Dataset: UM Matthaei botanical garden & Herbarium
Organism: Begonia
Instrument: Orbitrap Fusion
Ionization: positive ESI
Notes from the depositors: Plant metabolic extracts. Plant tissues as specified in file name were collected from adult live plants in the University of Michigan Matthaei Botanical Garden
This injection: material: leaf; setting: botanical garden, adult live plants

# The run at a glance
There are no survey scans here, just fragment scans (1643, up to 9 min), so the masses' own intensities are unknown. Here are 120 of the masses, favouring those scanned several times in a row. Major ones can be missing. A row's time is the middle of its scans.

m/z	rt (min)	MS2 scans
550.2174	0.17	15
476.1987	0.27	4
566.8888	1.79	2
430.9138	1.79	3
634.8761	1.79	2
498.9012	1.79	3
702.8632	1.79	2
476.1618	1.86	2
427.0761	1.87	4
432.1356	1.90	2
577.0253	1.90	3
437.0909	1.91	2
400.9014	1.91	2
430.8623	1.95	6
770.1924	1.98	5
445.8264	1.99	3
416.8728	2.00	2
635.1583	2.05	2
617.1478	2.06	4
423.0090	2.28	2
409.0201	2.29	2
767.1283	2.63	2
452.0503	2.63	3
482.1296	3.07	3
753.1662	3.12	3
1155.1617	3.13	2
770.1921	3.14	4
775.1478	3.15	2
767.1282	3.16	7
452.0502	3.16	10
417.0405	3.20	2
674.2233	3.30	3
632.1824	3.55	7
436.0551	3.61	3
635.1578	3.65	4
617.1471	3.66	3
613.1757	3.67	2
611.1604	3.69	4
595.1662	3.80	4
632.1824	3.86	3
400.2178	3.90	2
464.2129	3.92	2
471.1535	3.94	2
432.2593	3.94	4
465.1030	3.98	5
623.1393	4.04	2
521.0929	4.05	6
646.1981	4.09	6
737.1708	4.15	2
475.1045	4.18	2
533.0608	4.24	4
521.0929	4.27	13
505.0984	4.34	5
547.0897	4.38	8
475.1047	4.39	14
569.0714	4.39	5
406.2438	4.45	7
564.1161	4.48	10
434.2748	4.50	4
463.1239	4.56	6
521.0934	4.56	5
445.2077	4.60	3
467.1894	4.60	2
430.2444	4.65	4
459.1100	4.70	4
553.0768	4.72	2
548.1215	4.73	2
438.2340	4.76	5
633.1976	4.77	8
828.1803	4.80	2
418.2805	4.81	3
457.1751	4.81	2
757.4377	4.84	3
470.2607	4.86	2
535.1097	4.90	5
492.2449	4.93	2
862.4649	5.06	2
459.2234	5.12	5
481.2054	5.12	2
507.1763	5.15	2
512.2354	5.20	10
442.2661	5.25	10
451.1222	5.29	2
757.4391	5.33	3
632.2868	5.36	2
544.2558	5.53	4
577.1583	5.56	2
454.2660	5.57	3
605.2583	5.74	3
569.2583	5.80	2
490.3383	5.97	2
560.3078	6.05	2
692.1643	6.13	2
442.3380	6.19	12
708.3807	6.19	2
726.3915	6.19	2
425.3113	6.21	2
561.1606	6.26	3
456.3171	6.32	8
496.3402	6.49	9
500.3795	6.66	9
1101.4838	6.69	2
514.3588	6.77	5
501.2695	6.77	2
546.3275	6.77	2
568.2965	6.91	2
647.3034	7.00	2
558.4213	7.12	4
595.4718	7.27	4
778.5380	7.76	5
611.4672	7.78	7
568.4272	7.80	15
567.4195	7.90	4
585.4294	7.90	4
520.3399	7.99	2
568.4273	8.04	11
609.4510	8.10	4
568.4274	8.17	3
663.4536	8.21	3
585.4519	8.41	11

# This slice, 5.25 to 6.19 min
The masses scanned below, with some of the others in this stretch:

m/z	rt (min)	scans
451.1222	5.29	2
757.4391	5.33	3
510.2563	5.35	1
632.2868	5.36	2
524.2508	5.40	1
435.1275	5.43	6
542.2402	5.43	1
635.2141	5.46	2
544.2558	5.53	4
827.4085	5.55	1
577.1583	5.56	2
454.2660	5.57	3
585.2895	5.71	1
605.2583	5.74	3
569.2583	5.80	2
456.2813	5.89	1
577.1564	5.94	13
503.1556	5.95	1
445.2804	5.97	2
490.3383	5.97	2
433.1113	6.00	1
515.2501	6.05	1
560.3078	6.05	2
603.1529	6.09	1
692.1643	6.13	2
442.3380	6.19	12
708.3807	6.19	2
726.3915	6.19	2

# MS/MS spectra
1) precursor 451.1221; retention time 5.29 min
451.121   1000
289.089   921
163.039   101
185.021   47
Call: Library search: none. Tentative formulas, best first: C19H24NaO11+ 0.84. If right, neutral C19H24O11, [M+Na]+. Under C19H24NaO11+: peaks explained: 289.089 C10H18NaO8+, 185.021 C9H6NaO3+, 163.039 C9H7O3+.

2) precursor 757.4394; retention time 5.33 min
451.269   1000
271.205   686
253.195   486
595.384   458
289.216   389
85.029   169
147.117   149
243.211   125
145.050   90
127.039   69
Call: Likely formula C39H64O14 ([M+H]+, ion C39H65O14+). (p = 0.96). Likely class: Steroids and steroid derivatives.
Assigned peaks: 595.384: C33H55O9+; 451.269: C25H39O7+; 289.216: C19H29O2+; 271.205: C19H27O+; 253.195: C19H25+; 243.211: C18H27+; 147.117: C11H15+; 145.050: C6H9O4+; 127.039: C6H7O3+; 85.029: C4H5O2+

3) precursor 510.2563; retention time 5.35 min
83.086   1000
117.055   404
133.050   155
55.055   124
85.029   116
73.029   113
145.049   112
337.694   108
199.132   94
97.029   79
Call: Likely formula C22H36O12 ([M+NH4]+, ion C22H40NO12+). (p = 0.97).
Assigned peaks: 199.132: C11H19O3+; 145.049: C6H9O4+; 133.050: C5H9O4+; 117.055: C5H9O3+; 97.029: C5H5O2+; 85.029: C4H5O2+; 83.086: C6H11+; 73.029: C3H5O2+; 55.055: C4H7+

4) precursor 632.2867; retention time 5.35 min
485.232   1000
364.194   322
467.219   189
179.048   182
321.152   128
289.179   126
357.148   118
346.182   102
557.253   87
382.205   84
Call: Tentative composition C28H46N3O11S+. (p = 0.56).
Assigned peaks: 557.253: C26H41N2O9S+; 485.232: C23H37N2O7S+; 467.219: C26H31N2O6+; 382.205: C20H32NO4S+; 364.194: C20H30NO3S+; 357.148: C16H25N2O5S+; 321.152: C18H25O3S+; 289.179: C16H23N3O2+•

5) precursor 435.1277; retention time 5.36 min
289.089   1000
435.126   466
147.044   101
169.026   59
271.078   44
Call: Likely formula C16H28O10S ([M+Na]+, ion C16H28NaO10S+). A better scan would help confirm this. (p = 0.76).
Assigned peaks: 435.126: C16H28NaO10S+ (precursor); 289.089: C10H18NaO8+; 271.078: C10H16NaO7+; 147.044: C9H7O2+

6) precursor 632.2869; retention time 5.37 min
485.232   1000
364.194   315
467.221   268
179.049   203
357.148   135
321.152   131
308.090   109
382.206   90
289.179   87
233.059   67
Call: Tentative composition C28H46N3O11S+. (p = 0.56).
Assigned peaks: 485.232: C23H37N2O7S+; 467.221: C23H35N2O6S+; 364.194: C20H30NO3S+; 357.148: C16H25N2O5S+; 321.152: C18H25O3S+; 308.090: C10H18N3O6S+

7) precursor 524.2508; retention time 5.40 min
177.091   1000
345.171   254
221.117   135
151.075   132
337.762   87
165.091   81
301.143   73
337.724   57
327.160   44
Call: Likely formula C26H34O10 ([M+NH4]+, ion C26H38NO10+). (p = 0.78).
Possible structures for C26H34O10 [M+NH4]+ (probability): COc1ccc(C2Oc3c(OC)cc(CCCO)cc3C2COC2OCC(O)C(O)C2O)cc1OC (in silico), p=18%; not listed, p=82%
Assigned peaks: 345.171: C20H25O5+; 327.160: C20H23O4+; 301.143: C18H21O4+; 221.117: C13H17O3+; 177.091: C11H13O2+; 165.091: C10H13O2+; 151.075: C9H11O2+

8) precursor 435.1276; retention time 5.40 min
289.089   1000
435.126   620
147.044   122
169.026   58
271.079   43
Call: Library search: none. Tentative formulas, best first: C19H24NaO10+ 0.50.

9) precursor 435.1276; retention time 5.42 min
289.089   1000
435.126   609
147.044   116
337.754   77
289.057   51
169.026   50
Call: Likely formula C19H24O10 ([M+Na]+, ion C19H24NaO10+). A better scan would help confirm this. (p = 0.85).
Possible structures for C19H24O10 [M+Na]+ (probability): C=CCc1ccc(OC2OC(COC(=O)CC(=O)O)C(O)C(O)C2O)c(OC)c1, p=36%; not listed, p=64%
Assigned peaks: 435.126: C19H24NaO10+ (precursor); 289.089: C10H18NaO8+; 289.057: C11H13O9+; 169.026: C9H6NaO2+; 147.044: C9H7O2+

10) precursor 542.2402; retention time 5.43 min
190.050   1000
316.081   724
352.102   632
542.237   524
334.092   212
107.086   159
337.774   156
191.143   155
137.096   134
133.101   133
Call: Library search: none. Tentative formulas, best first: C29H36NO9+ 0.21. Small ions: 137.096 C9H13O+, 133.101 C10H13+, 107.086 C8H11+.

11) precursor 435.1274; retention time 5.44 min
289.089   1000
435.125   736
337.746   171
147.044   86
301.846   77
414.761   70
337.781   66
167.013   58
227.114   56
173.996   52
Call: Likely formula C19H24O10 ([M+Na]+, ion C19H24NaO10+). A better scan would help confirm this. (p = 0.86).
Possible structures for C19H24O10 [M+Na]+ (probability): C=CCc1ccc(OC2OC(COC(=O)CC(=O)O)C(O)C(O)C2O)c(OC)c1, p=36%; not listed, p=64%
Assigned peaks: 435.125: C19H24NaO10+ (precursor); 289.089: C10H18NaO8+; 227.114: C8H19O7+; 147.044: C9H7O2+

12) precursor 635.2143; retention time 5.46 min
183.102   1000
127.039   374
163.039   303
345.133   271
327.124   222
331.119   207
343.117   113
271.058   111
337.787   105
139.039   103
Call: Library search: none. No formula scored well. Small ions: 139.039 C7H7O3+, 127.039 C6H7O3+.

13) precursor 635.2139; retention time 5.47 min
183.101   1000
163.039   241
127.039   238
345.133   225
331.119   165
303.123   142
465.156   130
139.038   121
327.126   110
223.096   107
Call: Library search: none. Tentative formulas, best first: C22H39N2O19+ 0.40.

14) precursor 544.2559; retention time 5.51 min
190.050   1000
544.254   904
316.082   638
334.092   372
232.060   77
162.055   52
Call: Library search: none. Tentative formulas, best first: C29H38NO9+ 0.27.

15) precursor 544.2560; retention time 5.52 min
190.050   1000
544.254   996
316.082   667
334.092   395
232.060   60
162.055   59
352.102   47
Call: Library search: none. Tentative formulas, best first: C29H38NO9+ 0.27.

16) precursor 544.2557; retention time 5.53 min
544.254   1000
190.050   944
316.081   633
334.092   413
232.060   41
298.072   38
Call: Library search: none. Tentative formulas, best first: C29H38NO9+ 0.34.

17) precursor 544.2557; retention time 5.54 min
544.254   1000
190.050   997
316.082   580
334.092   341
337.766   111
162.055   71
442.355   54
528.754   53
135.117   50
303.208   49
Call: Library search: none. Tentative formulas, best first: C29H38NO9+ 0.21; C24H43NNaO9S+ 0.09.

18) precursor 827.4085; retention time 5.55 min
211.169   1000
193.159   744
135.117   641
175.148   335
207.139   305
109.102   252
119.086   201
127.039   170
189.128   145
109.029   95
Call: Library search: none. No formula scored well. Small ions: 135.117 C10H15+, 127.039 C6H7O3+, 119.086 C9H11+, 109.102 C8H13+, 109.029 C6H5O2+.

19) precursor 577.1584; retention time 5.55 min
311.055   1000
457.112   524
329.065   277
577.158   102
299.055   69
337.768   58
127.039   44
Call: Tentative composition C27H29O14+. A better scan would help confirm this. (p = 0.88).
Assigned peaks: 577.158: C27H29O14+ (precursor); 457.112: C23H21O10+; 329.065: C17H13O7+; 311.055: C17H11O6+; 299.055: C16H11O6+; 127.039: C6H7O3+

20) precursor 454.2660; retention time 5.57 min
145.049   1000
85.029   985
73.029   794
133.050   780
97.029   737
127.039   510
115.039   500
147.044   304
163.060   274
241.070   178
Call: Likely formula C20H36O10 ([M+NH4]+, ion C20H40NO10+). (p = 0.99). Likely class: Fatty Acyls.
Assigned peaks: 241.070: C11H13O6+; 163.060: C6H11O5+; 147.044: C9H7O2+; 145.049: C6H9O4+; 133.050: C5H9O4+; 127.039: C6H7O3+; 115.039: C5H7O3+; 97.029: C5H5O2+; 85.029: C4H5O2+; 73.029: C3H5O2+

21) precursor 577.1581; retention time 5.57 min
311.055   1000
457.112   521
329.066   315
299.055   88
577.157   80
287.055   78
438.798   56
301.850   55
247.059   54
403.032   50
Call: Tentative composition C27H29O14+. A better scan would help confirm this. (p = 0.85).
Assigned peaks: 577.157: C27H29O14+ (precursor); 457.112: C23H21O10+; 329.066: C17H13O7+; 311.055: C17H11O6+; 299.055: C16H11O6+; 287.055: C15H11O6+

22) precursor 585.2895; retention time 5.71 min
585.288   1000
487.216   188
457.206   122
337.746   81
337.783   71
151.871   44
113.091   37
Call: Tentative composition C27H46NaO12+. A better scan would help confirm this. (p = 0.81)

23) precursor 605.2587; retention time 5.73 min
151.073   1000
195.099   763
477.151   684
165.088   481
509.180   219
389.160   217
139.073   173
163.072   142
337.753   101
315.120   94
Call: Tentative composition C29H42NaO12+. A better scan would help confirm this. (p = 0.59).
Assigned peaks: 389.160: C21H25O7+; 315.120: C16H20NaO5+; 195.099: C9H16NaO3+; 165.088: C8H14NaO2+; 151.073: C7H12NaO2+; 139.073: C6H12NaO2+

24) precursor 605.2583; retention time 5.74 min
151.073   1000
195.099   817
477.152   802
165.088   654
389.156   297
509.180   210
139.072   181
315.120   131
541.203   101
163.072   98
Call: Likely formula C29H42O12 ([M+Na]+, ion C29H42NaO12+). A better scan would help confirm this. (p = 0.75).
Assigned peaks: 389.156: C19H26NaO7+; 315.120: C16H20NaO5+; 195.099: C9H16NaO3+; 165.088: C8H14NaO2+; 163.072: C8H12NaO2+; 151.073: C7H12NaO2+; 139.072: C6H12NaO2+

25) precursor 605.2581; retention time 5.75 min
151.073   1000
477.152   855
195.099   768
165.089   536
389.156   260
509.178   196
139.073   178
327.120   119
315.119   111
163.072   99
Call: Likely formula C29H42O12 ([M+Na]+, ion C29H42NaO12+). A better scan would help confirm this. (p = 0.73).
Assigned peaks: 389.156: C19H26NaO7+; 327.120: C17H20NaO5+; 195.099: C9H16NaO3+; 165.089: C8H14NaO2+; 151.073: C7H12NaO2+; 139.073: C6H12NaO2+

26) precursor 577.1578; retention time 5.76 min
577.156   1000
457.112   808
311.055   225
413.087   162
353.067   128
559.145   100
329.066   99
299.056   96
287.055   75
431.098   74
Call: Tentative composition C27H29O14+. A better scan would help confirm this. (p = 0.80).
Assigned peaks: 577.156: C27H29O14+ (precursor); 559.145: C27H27O13+; 457.112: C23H21O10+; 431.098: C21H19O10+; 413.087: C21H17O9+; 353.067: C19H13O7+; 329.066: C17H13O7+; 311.055: C17H11O6+; 299.056: C16H11O6+; 287.055: C15H11O6+

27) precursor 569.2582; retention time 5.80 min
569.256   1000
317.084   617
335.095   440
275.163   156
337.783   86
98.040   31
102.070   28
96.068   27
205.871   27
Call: Tentative composition C26H42NaO12+. (p = 0.60).
Assigned peaks: 569.256: C26H42NaO12+ (precursor); 335.095: C11H20NaO10+; 317.084: C11H18NaO9+; 275.163: C15H24NaO3+

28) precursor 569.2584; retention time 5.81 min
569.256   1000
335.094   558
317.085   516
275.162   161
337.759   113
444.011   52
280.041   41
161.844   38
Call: Tentative composition C26H42NaO12+. (p = 0.60).
Assigned peaks: 569.256: C26H42NaO12+ (precursor); 335.094: C11H20NaO10+; 317.085: C11H18NaO9+; 275.162: C15H24NaO3+

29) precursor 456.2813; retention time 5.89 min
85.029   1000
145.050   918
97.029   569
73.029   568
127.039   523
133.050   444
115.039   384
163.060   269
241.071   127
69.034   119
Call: [M+NH4]+ of C20H38O10; a weak lead is CCCCCCCCOC1OC(COC2OC(C)C(O)C(O)C2O)C(O)C(O)C1O or something close to it. (p = 0.52).
Assigned peaks: 241.071: C11H13O6+; 163.060: C6H11O5+; 145.050: C6H9O4+; 133.050: C5H9O4+; 127.039: C6H7O3+; 115.039: C5H7O3+; 97.029: C5H5O2+; 85.029: C4H5O2+; 73.029: C3H5O2+; 69.034: C4H5O+

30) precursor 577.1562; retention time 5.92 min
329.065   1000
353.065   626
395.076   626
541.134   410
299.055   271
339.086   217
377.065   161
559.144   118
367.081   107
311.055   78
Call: Likely formula C27H28O14 ([M+H]+, ion C27H29O14+). (p = 0.99).
Assigned peaks: 559.144: C27H27O13+; 541.134: C27H25O12+; 395.076: C21H15O8+; 367.081: C20H15O7+; 353.065: C19H13O7+; 339.086: C19H15O6+; 329.065: C17H13O7+; 311.055: C17H11O6+; 299.055: C16H11O6+

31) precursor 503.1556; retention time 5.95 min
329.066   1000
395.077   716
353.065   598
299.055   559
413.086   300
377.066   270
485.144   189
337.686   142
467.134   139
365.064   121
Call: Composition C25H27O11+; not identified further. (p = 0.98).
Assigned peaks: 485.144: C25H25O10+; 467.134: C25H23O9+; 413.086: C21H17O9+; 353.065: C19H13O7+; 329.066: C17H13O7+; 299.055: C16H11O6+

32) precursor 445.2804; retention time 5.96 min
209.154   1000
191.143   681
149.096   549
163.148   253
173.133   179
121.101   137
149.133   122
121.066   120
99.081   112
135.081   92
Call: Likely formula C23H40O8 ([M+H]+, ion C23H41O8+). (p = 0.73).
Assigned peaks: 209.154: C13H21O2+; 191.143: C13H19O+; 173.133: C13H17+; 163.148: C12H19+; 149.133: C11H17+; 149.096: C10H13O+; 135.081: C9H11O+; 121.101: C9H13+; 121.066: C8H9O+; 99.081: C6H11O+

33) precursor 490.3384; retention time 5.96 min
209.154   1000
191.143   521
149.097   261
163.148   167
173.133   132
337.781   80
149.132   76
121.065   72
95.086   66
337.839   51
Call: Tentative composition C25H48NO8+. (p = 0.62).
Assigned peaks: 209.154: C13H21O2+; 191.143: C13H19O+; 173.133: C13H17+; 163.148: C12H19+; 149.132: C11H17+; 149.097: C10H13O+; 121.065: C8H9O+; 95.086: C7H11+

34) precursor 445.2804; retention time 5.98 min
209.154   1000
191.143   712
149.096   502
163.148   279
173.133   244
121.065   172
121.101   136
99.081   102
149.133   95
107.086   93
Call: Likely formula C23H40O8 ([M+H]+, ion C23H41O8+). (p = 0.73).
Assigned peaks: 209.154: C13H21O2+; 191.143: C13H19O+; 173.133: C13H17+; 163.148: C12H19+; 149.133: C11H17+; 149.096: C10H13O+; 121.101: C9H13+; 121.065: C8H9O+; 107.086: C8H11+; 99.081: C6H11O+

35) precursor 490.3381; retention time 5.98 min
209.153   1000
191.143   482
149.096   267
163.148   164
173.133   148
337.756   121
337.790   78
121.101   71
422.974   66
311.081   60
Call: Tentative composition C25H48NO8+. (p = 0.62).
Assigned peaks: 209.153: C13H21O2+; 191.143: C13H19O+; 173.133: C13H17+; 163.148: C12H19+; 149.096: C10H13O+; 121.101: C9H13+

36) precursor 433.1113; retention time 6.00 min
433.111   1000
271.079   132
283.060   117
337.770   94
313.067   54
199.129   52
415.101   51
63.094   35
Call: Likely formula C19H22O10 ([M+Na]+, ion C19H22NaO10+). (p = 0.70).
Assigned peaks: 433.111: C19H22NaO10+ (precursor); 415.101: C19H20NaO9+; 283.060: C16H11O5+; 271.079: C10H16NaO7+

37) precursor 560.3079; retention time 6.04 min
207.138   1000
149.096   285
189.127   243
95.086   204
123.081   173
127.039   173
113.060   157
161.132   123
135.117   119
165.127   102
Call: Tentative composition C27H46NO11+. (p = 0.60).
Assigned peaks: 207.138: C13H19O2+; 189.127: C13H17O+; 165.127: C11H17O+; 161.132: C12H17+; 149.096: C10H13O+; 135.117: C10H15+; 127.039: C6H7O3+; 123.081: C8H11O+; 113.060: C6H9O2+; 95.086: C7H11+

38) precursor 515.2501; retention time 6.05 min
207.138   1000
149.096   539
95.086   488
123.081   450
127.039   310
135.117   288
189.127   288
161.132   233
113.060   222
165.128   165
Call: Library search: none. Tentative formulas, best first: C25H39O11+ 0.57. Under C25H39O11+: assigned product ions: 207.138 C13H19O2+, 189.127 C13H17O+, 165.128 C11H17O+, 161.132 C12H17+, 149.096 C10H13O+, 135.117 C10H15+, 127.039 C6H7O3+, 123.081 C8H11O+, 113.060 C6H9O2+, 95.086 C7H11+.

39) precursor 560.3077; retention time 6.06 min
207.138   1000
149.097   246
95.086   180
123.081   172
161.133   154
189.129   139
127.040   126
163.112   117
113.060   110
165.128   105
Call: Tentative composition C27H46NO11+. (p = 0.60).
Assigned peaks: 207.138: C13H19O2+; 165.128: C11H17O+; 163.112: C11H15O+; 161.133: C12H17+; 149.097: C10H13O+; 127.040: C6H7O3+; 123.081: C8H11O+; 113.060: C6H9O2+; 95.086: C7H11+

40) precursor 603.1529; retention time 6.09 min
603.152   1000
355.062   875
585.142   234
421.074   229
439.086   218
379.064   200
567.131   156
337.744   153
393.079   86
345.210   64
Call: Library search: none. Tentative formulas, best first: C20H31N2O19+ 0.34. Losses from the precursor: H2O to 585.142, 2 H2O to 567.131.

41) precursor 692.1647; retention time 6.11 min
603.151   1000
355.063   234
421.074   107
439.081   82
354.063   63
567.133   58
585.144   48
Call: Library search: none. Tentative formulas, best first: C25H35NNaO20+ 0.32; C20H39NO23P+ 0.20.

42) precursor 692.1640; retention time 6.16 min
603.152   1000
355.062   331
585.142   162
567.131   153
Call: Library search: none. No formula scored well.

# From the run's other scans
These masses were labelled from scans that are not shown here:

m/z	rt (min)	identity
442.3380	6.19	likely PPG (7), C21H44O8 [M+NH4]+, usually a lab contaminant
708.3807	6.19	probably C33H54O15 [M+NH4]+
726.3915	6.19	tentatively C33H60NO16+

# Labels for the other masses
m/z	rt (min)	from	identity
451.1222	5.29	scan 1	unlabelled
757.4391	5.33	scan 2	probably C39H64O14 [M+H]+
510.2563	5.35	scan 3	probably C22H36O12 [M+NH4]+
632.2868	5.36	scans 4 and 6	tentatively C28H46N3O11S+
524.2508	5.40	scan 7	probably C26H34O10 [M+NH4]+
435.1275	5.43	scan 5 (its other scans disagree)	probably C16H28O10S [M+Na]+
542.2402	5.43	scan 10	unlabelled
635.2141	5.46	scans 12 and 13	unlabelled
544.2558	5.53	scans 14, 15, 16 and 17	unlabelled
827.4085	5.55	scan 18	unlabelled
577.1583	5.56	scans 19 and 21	tentatively C27H29O14+
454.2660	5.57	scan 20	probably C20H36O10 [M+NH4]+
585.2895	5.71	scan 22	tentatively C27H46NaO12+
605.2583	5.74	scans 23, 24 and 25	probably C29H42O12 [M+Na]+
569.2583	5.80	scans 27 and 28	tentatively C26H42NaO12+
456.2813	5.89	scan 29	tentatively CCCCCCCCOC1OC(COC2OC(C)C(O)C(O)C2O)C(O)C(O)C1O or an isomer, C20H38O10 [M+NH4]+
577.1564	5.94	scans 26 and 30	probably C27H28O14 [M+H]+
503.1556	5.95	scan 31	C25H27O11+
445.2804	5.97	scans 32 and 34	probably C23H40O8 [M+H]+
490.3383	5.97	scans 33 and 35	tentatively C25H48NO8+
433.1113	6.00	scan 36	probably C19H22O10 [M+Na]+
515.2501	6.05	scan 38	unlabelled
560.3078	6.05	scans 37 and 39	tentatively C27H46NO11+
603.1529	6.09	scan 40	unlabelled
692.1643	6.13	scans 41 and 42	unlabelled